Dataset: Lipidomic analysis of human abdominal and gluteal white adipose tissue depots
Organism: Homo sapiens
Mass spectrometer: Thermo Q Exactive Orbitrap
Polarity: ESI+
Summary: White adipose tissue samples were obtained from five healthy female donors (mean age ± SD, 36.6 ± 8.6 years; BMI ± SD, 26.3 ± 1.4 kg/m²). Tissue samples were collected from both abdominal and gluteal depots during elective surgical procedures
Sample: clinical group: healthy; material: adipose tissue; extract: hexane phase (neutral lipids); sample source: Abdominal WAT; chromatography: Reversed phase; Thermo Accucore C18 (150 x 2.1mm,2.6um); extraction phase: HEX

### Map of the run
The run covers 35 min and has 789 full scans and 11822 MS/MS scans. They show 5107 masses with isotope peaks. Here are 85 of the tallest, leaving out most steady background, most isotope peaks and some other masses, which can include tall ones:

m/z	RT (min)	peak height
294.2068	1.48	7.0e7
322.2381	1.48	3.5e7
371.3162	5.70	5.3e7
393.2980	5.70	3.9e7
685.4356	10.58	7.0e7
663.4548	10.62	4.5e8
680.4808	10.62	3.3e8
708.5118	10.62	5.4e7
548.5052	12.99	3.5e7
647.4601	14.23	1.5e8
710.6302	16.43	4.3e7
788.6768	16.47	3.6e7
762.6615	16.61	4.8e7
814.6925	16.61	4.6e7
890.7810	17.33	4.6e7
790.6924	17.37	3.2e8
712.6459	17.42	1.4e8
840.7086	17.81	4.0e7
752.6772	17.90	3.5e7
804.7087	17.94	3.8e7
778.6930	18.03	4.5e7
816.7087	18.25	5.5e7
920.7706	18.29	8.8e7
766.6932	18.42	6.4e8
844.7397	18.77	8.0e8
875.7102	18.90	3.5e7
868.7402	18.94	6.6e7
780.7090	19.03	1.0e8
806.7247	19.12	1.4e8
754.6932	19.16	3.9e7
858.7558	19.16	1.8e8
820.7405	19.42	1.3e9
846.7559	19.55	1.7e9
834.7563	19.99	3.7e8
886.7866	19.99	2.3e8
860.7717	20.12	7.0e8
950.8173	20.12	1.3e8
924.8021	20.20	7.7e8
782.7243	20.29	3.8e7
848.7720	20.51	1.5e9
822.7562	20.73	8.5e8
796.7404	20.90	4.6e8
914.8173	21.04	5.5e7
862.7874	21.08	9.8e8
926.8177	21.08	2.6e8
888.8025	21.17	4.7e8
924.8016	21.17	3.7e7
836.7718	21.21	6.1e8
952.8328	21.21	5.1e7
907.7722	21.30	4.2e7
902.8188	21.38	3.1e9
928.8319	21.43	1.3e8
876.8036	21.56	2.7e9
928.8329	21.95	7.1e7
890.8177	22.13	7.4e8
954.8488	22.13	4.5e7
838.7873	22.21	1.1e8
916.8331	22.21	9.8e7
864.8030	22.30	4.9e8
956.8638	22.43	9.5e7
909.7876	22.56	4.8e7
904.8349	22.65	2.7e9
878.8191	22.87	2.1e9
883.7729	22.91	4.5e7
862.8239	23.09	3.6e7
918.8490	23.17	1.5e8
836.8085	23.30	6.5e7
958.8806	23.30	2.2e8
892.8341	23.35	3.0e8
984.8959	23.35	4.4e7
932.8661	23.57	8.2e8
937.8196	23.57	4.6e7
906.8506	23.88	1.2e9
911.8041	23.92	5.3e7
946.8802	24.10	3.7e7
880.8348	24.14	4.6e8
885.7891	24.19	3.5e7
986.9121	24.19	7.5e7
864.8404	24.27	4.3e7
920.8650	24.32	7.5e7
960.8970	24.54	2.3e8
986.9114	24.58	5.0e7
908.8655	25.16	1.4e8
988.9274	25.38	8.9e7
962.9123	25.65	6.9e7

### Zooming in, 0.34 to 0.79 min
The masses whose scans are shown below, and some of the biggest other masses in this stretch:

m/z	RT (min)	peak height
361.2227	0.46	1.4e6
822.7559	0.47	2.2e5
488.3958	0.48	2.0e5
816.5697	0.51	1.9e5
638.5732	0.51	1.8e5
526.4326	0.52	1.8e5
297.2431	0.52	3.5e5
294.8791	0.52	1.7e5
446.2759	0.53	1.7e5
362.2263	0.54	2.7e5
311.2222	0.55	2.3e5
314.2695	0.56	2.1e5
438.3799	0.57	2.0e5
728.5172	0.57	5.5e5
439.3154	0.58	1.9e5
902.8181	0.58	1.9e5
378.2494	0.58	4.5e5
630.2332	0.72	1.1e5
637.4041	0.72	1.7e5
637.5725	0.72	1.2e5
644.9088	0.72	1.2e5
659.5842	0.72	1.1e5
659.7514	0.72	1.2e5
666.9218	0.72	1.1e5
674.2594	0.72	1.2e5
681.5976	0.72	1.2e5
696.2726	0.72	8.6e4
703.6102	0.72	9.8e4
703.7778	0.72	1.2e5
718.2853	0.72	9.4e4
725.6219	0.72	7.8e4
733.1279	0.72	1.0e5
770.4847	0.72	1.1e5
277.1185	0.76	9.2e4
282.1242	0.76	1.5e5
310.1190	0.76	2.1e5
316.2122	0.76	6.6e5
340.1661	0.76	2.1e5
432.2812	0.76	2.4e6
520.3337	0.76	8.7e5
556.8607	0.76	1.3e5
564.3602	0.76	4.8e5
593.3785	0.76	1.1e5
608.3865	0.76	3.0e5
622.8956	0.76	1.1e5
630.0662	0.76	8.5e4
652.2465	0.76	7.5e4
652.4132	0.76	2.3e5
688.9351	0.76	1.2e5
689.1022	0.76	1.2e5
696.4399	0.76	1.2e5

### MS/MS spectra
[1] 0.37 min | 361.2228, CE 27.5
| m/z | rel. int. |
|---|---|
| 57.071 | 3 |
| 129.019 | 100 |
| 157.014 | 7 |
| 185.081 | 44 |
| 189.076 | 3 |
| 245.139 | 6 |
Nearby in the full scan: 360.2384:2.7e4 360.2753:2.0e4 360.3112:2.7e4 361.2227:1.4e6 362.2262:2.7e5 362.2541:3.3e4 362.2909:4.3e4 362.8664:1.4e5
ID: Neutral formula C18H32O7 ([M+H]+); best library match Tributyl citrate, SMILES C(C)CCOC(=O)CC(O)(CC(=O)OCCCC)C(=O)OCCCC. Belongs to Carboxylic acids and derivatives.
Fragment ions: 185.081 C9H13O4+; 157.014 C6H5O5+; 129.019 C5H5O4+; 57.071 C4H9+ (*CCCC)

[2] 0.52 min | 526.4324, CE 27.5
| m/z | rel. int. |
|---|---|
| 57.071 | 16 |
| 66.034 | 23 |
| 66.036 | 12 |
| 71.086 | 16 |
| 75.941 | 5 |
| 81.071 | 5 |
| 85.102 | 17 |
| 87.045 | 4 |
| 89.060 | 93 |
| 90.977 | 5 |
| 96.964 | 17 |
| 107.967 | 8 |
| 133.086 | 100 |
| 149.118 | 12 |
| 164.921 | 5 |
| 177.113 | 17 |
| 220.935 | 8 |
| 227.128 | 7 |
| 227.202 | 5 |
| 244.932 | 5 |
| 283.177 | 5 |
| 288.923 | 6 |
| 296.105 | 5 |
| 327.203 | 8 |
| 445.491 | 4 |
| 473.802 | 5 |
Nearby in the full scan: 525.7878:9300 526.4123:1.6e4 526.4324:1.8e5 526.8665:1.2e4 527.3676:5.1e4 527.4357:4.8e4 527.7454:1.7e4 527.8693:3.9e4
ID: Ion formula C27H60NO8+; adduct and structure open. Likely class: Organooxygen compounds.
Fragment ions: 327.203 C14H31O8+; 283.177 C12H27O7+; 227.202 C14H27O2+; 227.128 C12H19O4+; 87.045 C4H7O2+; 85.102 C6H13+; 81.071 C6H9+; 71.086 C5H11+; 57.071 C4H9+

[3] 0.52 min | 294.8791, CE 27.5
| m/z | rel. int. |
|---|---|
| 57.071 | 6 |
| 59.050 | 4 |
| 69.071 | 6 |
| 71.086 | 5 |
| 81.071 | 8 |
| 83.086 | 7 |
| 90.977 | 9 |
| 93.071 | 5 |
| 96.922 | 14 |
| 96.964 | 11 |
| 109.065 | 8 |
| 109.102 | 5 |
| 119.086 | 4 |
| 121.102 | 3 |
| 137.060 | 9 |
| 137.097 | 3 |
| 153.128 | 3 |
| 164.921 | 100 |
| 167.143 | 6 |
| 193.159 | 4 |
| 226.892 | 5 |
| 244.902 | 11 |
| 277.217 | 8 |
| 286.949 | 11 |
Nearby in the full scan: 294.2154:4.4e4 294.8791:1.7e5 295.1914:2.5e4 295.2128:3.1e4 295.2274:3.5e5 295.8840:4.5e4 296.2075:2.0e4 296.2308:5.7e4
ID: Likely inorganic or metal-containing ion. A better scan would help confirm this. The spectrum may be mixed.

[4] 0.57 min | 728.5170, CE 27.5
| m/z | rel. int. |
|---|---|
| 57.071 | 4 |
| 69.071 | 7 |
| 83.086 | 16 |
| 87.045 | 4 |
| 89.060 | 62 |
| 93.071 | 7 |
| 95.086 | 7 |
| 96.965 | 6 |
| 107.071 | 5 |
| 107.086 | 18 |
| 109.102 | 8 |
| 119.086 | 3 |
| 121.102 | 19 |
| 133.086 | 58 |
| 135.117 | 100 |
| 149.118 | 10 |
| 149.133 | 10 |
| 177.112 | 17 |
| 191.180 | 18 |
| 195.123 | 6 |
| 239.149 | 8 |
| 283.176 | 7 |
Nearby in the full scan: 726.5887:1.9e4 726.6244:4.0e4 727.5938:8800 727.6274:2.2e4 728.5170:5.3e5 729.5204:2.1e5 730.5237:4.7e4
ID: Ion formula probably C36H74NO13+. The call may need more than this one scan.
Fragment ions: 283.176 C12H27O7+; 239.149 C10H23O6+; 195.123 C8H19O5+; 191.180 C14H23+; 177.112 C8H17O4+; 133.086 C6H13O3+; 109.102 C8H13+; 107.086 C8H11+; 107.071 C4H11O3+; 95.086 C7H11+; 93.071 C7H9+; 89.060 C4H9O2+; 83.086 C6H11+; 69.071 C5H9+
Chance of each structure for C36H70O13 [M+NH4]+: CCCCCCCCCC(=O)OCCOCCOCCOCCOCCOCCOCCOCCOCCOCCOC(=O)CCCCC (12%); CCCCC(CC)C(=O)OCCOCCOCCOCCOCCOCCOCCOCCOCCOCCOC(=O)C(CC)CCCC (8%); CCCCCCCC(=O)OCCOCCOCCOCCOCCOCCOCCOCCOCCOCCOC(=O)C(CC)CCCC (4%); not listed (76%)

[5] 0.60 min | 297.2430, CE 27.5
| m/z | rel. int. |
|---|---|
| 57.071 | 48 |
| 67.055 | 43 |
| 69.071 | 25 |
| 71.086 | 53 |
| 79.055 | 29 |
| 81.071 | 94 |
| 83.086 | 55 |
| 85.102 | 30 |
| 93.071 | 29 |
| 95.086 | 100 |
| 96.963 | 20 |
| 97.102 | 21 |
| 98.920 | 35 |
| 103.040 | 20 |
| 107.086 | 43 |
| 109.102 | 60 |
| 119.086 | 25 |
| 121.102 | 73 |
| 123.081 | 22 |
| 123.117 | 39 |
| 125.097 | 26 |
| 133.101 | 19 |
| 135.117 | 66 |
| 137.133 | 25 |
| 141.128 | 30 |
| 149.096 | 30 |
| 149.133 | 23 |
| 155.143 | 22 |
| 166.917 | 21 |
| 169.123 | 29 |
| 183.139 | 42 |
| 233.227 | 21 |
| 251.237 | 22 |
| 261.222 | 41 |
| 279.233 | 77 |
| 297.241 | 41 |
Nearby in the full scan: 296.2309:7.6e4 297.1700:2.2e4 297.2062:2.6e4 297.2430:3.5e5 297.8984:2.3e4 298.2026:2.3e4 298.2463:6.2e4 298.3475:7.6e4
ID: Ion formula C18H33O3+; adduct and structure open.
Fragment ions: 297.241 C18H33O3+ precursor; 279.233 C18H31O2+ (H2O lost); 261.222 C18H29O+ (2 H2O lost); 251.237 C17H31O+ (CH2O2 lost); 233.227 C17H29+ (CH2O2 + H2O lost); 183.139 C11H19O2+; 169.123 C10H17O2+; 155.143 C10H19O+; 149.096 C10H13O+; 141.128 C9H17O+; 133.101 C10H13+; 125.097 C8H13O+; 123.081 C8H11O+; 119.086 C9H11+; 109.102 C8H13+; 107.086 C8H11+; 103.040 C4H7O3+; 97.102 C7H13+; 95.086 C7H11+; 93.071 C7H9+; 85.102 C6H13+; 83.086 C6H11+; 81.071 C6H9+; 79.055 C6H7+; 71.086 C5H11+; 69.071 C5H9+; 67.055 C5H7+; 57.071 C4H9+

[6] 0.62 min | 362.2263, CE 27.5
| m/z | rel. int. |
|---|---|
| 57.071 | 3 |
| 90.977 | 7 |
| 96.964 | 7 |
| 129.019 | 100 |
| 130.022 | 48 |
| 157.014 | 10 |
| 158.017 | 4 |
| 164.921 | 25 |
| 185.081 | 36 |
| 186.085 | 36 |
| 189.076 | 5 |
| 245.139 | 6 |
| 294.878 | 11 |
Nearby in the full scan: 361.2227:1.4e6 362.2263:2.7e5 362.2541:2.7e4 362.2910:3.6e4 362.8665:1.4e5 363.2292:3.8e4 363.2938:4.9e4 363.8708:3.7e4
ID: Likely Tributyl citrate, CCCCOC(=O)CC(O)(CC(=O)OCCCC)C(=O)OCCCC (C18H32O7, [M+H]+). Likely class: Carboxylic acids and derivatives. What was isolated is the M+1 isotope of that ion.

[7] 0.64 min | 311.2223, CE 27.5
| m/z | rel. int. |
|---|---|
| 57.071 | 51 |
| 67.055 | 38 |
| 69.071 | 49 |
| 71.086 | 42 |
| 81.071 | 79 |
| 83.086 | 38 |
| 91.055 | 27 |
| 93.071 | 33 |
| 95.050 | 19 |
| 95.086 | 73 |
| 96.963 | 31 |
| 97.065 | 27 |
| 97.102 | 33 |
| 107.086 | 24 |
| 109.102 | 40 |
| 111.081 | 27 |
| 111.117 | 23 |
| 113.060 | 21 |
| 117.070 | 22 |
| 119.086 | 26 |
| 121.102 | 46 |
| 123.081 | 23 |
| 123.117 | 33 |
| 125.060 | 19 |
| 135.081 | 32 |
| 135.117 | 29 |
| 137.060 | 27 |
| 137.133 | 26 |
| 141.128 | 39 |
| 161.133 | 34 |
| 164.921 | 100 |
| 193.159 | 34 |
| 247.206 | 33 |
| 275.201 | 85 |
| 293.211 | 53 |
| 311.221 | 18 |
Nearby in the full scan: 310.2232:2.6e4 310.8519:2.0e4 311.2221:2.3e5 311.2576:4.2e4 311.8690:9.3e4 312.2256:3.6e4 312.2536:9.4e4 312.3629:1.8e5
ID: Ion formula C18H31O4+; adduct and structure open.
Fragment ions: 311.221 C18H31O4+ precursor; 247.206 C17H27O+ (CH2O2 + H2O lost); 193.159 C13H21O+; 161.133 C12H17+; 141.128 C9H17O+; 137.060 C8H9O2+; 135.081 C9H11O+; 125.060 C7H9O2+; 123.081 C8H11O+; 119.086 C9H11+; 117.070 C9H9+; 113.060 C6H9O2+; 111.117 C8H15+; 111.081 C7H11O+; 109.102 C8H13+; 107.086 C8H11+; 97.102 C7H13+; 97.065 C6H9O+; 95.086 C7H11+; 95.050 C6H7O+; 93.071 C7H9+; 91.055 C7H7+; 83.086 C6H11+; 81.071 C6H9+; 71.086 C5H11+; 69.071 C5H9+; 67.055 C5H7+; 57.071 C4H9+

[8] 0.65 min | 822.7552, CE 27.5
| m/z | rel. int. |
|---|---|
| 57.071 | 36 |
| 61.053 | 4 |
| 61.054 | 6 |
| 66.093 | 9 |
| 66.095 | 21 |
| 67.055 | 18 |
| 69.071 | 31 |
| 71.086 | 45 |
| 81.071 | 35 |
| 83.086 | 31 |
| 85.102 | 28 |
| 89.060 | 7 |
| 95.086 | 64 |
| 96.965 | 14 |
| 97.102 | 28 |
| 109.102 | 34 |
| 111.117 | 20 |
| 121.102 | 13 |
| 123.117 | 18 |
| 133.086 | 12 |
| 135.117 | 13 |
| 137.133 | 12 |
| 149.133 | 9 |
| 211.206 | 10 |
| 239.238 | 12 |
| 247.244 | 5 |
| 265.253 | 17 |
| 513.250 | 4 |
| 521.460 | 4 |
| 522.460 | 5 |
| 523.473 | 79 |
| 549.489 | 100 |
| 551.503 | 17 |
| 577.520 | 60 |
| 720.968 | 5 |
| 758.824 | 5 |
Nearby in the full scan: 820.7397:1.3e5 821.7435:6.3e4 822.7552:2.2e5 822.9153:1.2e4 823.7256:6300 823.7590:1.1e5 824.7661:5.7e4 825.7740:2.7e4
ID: triacylglycerol; TG 48:1; C51H96O6; [M+NH4]+. Only the total of carbons and double bonds is known.
Fragment ions: 577.520 C37H69O4+; 549.489 C35H65O4+; 523.473 C33H63O4+; 521.460 C33H61O4+; 247.244 C18H31+; 239.238 C16H31O+; 211.206 C14H27O+; 111.117 C8H15+; 109.102 C8H13+; 97.102 C7H13+; 95.086 C7H11+; 85.102 C6H13+; 83.086 C6H11+; 81.071 C6H9+; 71.086 C5H11+; 69.071 C5H9+; 67.055 C5H7+; 57.071 C4H9+

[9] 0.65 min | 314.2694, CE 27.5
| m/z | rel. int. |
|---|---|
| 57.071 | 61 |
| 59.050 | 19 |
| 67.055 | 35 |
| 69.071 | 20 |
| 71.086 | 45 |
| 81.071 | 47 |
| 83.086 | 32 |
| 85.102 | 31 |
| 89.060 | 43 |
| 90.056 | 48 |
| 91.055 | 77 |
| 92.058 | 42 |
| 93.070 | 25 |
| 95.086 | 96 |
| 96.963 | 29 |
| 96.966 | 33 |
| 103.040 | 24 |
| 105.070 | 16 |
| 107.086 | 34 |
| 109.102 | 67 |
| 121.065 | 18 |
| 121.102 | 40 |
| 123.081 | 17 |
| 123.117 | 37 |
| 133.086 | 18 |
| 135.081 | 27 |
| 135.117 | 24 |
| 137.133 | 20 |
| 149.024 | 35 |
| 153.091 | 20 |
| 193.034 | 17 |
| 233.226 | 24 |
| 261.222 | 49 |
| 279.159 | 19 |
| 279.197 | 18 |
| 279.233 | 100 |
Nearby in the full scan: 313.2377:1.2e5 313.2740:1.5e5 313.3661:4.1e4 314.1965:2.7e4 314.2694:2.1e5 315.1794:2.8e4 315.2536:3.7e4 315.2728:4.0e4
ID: Ion formula C18H36NO3+; adduct and structure open.
Fragment ions: 279.233 C18H31O2+ (H2O + NH3 lost); 261.222 C18H29O+ (2 H2O + NH3 lost); 153.091 C9H13O2+; 135.081 C9H11O+; 123.081 C8H11O+; 121.065 C8H9O+; 109.102 C8H13+; 107.086 C8H11+; 105.070 C8H9+; 103.040 C4H7O3+; 95.086 C7H11+; 93.070 C7H9+; 91.055 C7H7+; 85.102 C6H13+; 83.086 C6H11+; 81.071 C6H9+; 71.086 C5H11+; 69.071 C5H9+; 67.055 C5H7+; 59.050 C3H7O+; 57.071 C4H9+

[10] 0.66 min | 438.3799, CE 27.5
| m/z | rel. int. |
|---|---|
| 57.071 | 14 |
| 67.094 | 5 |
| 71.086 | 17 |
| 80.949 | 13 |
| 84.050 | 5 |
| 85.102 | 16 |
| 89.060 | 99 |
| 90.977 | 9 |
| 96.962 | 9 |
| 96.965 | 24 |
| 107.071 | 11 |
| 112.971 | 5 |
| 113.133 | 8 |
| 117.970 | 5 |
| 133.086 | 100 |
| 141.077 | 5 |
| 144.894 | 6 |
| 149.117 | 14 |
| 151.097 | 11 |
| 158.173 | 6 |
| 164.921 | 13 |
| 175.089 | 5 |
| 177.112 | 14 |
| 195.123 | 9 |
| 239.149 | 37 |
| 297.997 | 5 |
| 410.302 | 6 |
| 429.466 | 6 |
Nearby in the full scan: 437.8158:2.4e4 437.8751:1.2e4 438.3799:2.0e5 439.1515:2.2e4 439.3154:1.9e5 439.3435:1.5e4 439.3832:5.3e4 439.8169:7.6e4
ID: Likely formula C23H48O6 ([M+NH4]+, ion C23H52NO6+). Likely class: Organooxygen compounds.
Fragment ions: 239.149 C10H23O6+; 195.123 C8H19O5+; 151.097 C6H15O4+; 113.133 C8H17+; 107.071 C4H11O3+; 85.102 C6H13+; 71.086 C5H11+; 57.071 C4H9+

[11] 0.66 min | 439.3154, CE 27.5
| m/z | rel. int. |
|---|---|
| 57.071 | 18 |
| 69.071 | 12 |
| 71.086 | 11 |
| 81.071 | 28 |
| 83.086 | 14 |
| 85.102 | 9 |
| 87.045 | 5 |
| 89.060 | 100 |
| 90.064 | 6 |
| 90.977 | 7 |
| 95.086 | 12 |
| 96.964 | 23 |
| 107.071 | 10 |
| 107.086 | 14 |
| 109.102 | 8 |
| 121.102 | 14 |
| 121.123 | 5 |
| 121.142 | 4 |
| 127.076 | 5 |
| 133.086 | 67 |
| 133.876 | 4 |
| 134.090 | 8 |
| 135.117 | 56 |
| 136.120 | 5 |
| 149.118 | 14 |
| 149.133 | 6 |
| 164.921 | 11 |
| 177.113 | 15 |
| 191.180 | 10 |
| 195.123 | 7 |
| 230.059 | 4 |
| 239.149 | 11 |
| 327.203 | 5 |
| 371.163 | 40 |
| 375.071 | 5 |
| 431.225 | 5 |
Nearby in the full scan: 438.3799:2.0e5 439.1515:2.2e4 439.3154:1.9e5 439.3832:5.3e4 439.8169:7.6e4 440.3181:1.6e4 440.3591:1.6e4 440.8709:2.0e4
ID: Low-mass fragments fit 133.086 C6H13O3+, 109.102 C8H13+, 107.086 C8H11+, 107.071 C4H11O3+, 95.086 C7H11+, 89.060 C4H9O2+, 87.045 C4H7O2+, 85.102 C6H13+, 83.086 C6H11+, 81.071 C6H9+, 71.086 C5H11+, 69.071 C5H9+. Commonly read as 133.086 (polyethylene glycol unit), 89.060 (polyethylene glycol unit), though other structures fit.

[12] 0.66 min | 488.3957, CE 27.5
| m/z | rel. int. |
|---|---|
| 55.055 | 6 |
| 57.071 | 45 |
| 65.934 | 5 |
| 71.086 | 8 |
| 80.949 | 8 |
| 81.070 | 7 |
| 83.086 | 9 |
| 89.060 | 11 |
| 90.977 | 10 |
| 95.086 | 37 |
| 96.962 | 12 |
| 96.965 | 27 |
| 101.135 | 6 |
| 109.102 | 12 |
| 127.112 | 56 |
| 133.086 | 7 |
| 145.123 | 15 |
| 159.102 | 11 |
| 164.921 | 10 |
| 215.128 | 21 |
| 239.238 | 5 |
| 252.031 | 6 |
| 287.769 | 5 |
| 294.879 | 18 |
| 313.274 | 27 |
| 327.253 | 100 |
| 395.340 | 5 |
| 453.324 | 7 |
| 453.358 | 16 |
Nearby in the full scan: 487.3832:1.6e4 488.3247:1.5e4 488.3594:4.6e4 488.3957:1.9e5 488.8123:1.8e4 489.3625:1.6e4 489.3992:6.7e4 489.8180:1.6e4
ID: Ion formula C27H54NO6+; adduct and structure open. Likely class: Glycerolipids.
Fragment ions: 453.358 C27H49O5+ (H2O + NH3 lost); 313.274 C19H37O3+; 239.238 C16H31O+; 215.128 C11H19O4+; 159.102 C8H15O3+; 145.123 C8H17O2+; 127.112 C8H15O+; 109.102 C8H13+; 95.086 C7H11+; 83.086 C6H11+; 81.070 C6H9+; 71.086 C5H11+; 57.071 C4H9+; 55.055 C4H7+

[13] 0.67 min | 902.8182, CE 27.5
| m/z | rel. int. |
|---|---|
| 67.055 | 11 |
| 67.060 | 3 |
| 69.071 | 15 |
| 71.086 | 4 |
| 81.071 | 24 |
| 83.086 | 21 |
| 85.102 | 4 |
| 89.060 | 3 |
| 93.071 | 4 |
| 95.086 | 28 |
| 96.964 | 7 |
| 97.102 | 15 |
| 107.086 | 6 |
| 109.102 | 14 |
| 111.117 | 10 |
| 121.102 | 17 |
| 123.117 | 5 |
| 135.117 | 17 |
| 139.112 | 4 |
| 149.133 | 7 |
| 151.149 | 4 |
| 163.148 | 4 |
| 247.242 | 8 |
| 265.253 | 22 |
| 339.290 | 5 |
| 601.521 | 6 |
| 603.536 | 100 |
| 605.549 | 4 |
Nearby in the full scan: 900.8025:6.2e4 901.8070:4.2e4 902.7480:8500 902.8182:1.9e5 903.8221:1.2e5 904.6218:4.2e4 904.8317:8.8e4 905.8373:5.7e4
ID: Level 3: TG 54:3 | C57H104O6 | [M+NH4]+.
Fragment ions: 603.536 C39H71O4+; 601.521 C39H69O4+; 339.290 C21H39O3+; 265.253 C18H33O+; 247.242 C18H31+; 151.149 C11H19+; 111.117 C8H15+; 109.102 C8H13+; 107.086 C8H11+; 97.102 C7H13+; 95.086 C7H11+; 83.086 C6H11+; 81.071 C6H9+; 71.086 C5H11+; 69.071 C5H9+; 67.055 C5H7+

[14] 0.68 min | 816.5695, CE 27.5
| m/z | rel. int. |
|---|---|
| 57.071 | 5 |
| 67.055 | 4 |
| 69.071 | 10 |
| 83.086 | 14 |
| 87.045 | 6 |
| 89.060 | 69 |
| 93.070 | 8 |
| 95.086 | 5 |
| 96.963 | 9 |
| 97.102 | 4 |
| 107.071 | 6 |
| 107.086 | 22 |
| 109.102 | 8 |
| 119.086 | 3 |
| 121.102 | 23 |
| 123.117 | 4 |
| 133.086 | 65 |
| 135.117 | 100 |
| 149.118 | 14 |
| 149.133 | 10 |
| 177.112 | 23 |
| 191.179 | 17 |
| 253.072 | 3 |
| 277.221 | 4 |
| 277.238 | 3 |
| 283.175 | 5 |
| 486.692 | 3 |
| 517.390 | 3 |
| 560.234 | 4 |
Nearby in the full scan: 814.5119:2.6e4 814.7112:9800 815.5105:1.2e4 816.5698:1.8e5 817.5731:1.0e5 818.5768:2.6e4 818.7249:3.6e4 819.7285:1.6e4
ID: Ion formula probably C40H82NO15+. The call may need more than this one scan.
Fragment ions: 191.179 C14H23+; 177.112 C8H17O4+; 133.086 C6H13O3+; 109.102 C8H13+; 107.086 C8H11+; 107.071 C4H11O3+; 97.102 C7H13+; 95.086 C7H11+; 93.070 C7H9+; 89.060 C4H9O2+; 87.045 C4H7O2+; 83.086 C6H11+; 69.071 C5H9+; 57.071 C4H9+
Chance of each structure for C40H78O15 [M+NH4]+: CCCCCCCC(=O)OCCOCCOCCOCCOCCOCCOCCOCCOCCOCCOCCOCCOC(=O)CCCCCCC (31%); CCCCCCCCCC(=O)OCCOCCOCCOCCOCCOCCOCCOCCOCCOCCOCCOCCOC(=O)CCCCC (8%); CCCCC(CC)C(=O)OCCOCCOCCOCCOCCOCCOCCOCCOCCOCCOCCOCCOC(=O)C(CC)CCCC (8%); CCCCCCCC(=O)OCCOCCOCCOCCOCCOCCOCCOCCOCCOCCOCCOCCOC(=O)C(CC)CCCC (6%); not listed (47%)

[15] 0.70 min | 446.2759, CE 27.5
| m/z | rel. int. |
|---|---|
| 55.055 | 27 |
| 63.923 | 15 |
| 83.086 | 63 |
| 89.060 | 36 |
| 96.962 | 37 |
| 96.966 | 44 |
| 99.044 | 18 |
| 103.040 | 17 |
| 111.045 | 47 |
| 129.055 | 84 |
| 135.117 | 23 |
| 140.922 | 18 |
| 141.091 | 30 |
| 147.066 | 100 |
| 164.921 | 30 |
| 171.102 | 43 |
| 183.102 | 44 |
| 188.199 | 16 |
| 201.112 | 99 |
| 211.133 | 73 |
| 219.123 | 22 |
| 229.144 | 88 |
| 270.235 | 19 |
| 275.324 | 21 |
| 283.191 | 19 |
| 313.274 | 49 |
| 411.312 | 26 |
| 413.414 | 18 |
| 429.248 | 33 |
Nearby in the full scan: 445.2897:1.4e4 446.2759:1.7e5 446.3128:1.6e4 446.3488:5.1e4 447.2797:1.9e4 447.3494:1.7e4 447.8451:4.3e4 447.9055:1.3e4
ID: Likely formula C22H36O8 ([M+NH4]+, ion C22H40NO8+).
Fragment ions: 313.274 C19H37O3+; 283.191 C16H27O4+; 270.235 C20H30+•; 229.144 C12H21O4+; 219.123 C10H19O5+; 211.133 C12H19O3+; 201.112 C10H17O4+; 183.102 C10H15O3+; 171.102 C9H15O3+; 147.066 C6H11O4+; 141.091 C8H13O2+; 129.055 C6H9O3+; 111.045 C6H7O2+; 103.040 C4H7O3+; 99.044 C5H7O2+; 89.060 C4H9O2+; 83.086 C6H11+; 55.055 C4H7+
Chance of each structure for C22H36O8 [M+NH4]+: O=C1CCCCC(=O)OCCCCOC(=O)CCCCC(=O)OCCCCCCO1 (in silico) (10%); CC1(C)COC(=O)CCCCC(=O)OCC(C)(C)COC(=O)CCCCC(=O)OC1 (6%); not listed (84%)

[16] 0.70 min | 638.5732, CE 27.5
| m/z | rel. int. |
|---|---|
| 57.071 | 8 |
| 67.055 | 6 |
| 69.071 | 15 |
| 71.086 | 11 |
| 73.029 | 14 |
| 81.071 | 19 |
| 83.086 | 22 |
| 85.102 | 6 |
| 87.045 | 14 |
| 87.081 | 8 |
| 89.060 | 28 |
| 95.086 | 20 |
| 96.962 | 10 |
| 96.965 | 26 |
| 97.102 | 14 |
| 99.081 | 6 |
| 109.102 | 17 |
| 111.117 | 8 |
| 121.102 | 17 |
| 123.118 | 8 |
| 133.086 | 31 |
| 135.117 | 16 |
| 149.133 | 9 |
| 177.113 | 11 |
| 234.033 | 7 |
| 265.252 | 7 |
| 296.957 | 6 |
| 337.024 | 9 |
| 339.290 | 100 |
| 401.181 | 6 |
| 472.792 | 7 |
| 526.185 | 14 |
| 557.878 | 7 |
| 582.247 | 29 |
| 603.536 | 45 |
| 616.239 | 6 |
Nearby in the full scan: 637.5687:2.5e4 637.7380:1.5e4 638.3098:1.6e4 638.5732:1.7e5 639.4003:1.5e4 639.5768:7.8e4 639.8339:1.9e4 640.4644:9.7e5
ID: Lipid: DG 18:1_18:1 (C39H72O5, [M+NH4]+). Chain lengths come from the fragments; sn-positions and double-bond positions are open.
Fragment ions: 603.536 C39H71O4+ (H2O + NH3 lost); 339.290 C21H39O3+; 111.117 C8H15+; 109.102 C8H13+; 99.081 C6H11O+; 97.102 C7H13+; 95.086 C7H11+; 87.081 C5H11O+; 87.045 C4H7O2+; 85.102 C6H13+; 83.086 C6H11+; 81.071 C6H9+; 73.029 C3H5O2+; 71.086 C5H11+; 69.071 C5H9+; 67.055 C5H7+; 57.071 C4H9+

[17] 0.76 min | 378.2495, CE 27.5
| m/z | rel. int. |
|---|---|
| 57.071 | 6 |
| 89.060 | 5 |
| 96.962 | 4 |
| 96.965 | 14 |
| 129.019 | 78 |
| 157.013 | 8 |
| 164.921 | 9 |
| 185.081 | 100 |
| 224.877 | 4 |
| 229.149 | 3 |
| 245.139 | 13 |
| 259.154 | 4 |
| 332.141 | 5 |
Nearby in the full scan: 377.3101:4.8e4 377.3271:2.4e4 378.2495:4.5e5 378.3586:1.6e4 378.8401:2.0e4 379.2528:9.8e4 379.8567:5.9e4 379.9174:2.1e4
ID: Likely Tributyl citrate, CCCCOC(=O)CC(O)(CC(=O)OCCCC)C(=O)OCCCC (C18H32O7, [M+NH4]+). Likely class: Carboxylic acids and derivatives.
Fragment ions: 245.139 C12H21O5+ (*C(O)(CC(=O)OCCCC)C(=O)OCCCC); 185.081 C9H13O4+; 157.013 C6H5O5+; 129.019 C5H5O4+; 89.060 C4H9O2+; 57.071 C4H9+ (*CCCC)
Chance of each structure for C18H32O7 [M+NH4]+: Tributyl citrate, CCCCOC(=O)CC(O)(CC(=O)OCCCC)C(=O)OCCCC (71%); tris(2-methylpropyl) 2-hydroxypropane-1,2,3-tricarboxylate, CC(C)COC(=O)CC(O)(CC(=O)OCC(C)C)C(=O)OCC(C)C (5%); dibutyl 2-(1-butylperoxyethenyl)-2-hydroxybutanedioate, C=C(OOCCCC)C(O)(CC(=O)OCCCC)C(=O)OCCCC (3%); not listed (21%)

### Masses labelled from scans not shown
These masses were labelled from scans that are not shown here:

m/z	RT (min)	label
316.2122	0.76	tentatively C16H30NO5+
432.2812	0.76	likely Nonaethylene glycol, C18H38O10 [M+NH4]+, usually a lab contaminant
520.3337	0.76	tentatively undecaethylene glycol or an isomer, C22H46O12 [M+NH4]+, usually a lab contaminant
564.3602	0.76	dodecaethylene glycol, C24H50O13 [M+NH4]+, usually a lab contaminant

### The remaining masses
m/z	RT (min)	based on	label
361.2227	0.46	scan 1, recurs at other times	putatively Tributyl citrate, C18H32O7 [M+H]+, usually a lab contaminant (perhaps background, or a peak's tail)
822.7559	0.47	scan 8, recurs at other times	TG 48:1, C51H96O6 [M+NH4]+ (perhaps background, or a peak's tail)
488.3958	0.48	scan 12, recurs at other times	C27H54NO6+ (perhaps background, or a peak's tail)
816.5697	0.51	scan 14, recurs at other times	tentatively C40H82NO15+ (perhaps background, or a peak's tail)
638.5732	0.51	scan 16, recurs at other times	DG 18:1_18:1, C39H72O5 [M+NH4]+ (perhaps background, or a peak's tail)
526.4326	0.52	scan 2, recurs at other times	C27H60NO8+ (perhaps background, or a peak's tail)
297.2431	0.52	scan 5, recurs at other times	C18H33O3+ (perhaps background, or a peak's tail)
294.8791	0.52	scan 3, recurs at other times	probably an inorganic or metal-containing ion (perhaps background, or a peak's tail)
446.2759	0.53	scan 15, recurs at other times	probably C22H36O8 [M+NH4]+ (perhaps background, or a peak's tail)
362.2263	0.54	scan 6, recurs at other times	perhaps an isotope peak of C18H33O7+ (perhaps background, or a peak's tail)
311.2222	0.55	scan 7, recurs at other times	C18H31O4+ (perhaps background, or a peak's tail)
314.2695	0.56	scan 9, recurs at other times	C18H36NO3+ (perhaps background, or a peak's tail)
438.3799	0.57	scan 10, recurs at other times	probably C23H48O6 [M+NH4]+ (perhaps background, or a peak's tail)
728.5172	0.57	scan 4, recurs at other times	tentatively C36H74NO13+ (perhaps background, or a peak's tail)
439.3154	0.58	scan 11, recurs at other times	no label (perhaps background, or a peak's tail)
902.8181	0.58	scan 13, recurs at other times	TG 54:3, C57H104O6 [M+NH4]+ (perhaps background, or a peak's tail)
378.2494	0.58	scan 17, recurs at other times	likely Tributyl citrate, C18H32O7 [M+NH4]+, usually a lab contaminant (perhaps background, or a peak's tail)
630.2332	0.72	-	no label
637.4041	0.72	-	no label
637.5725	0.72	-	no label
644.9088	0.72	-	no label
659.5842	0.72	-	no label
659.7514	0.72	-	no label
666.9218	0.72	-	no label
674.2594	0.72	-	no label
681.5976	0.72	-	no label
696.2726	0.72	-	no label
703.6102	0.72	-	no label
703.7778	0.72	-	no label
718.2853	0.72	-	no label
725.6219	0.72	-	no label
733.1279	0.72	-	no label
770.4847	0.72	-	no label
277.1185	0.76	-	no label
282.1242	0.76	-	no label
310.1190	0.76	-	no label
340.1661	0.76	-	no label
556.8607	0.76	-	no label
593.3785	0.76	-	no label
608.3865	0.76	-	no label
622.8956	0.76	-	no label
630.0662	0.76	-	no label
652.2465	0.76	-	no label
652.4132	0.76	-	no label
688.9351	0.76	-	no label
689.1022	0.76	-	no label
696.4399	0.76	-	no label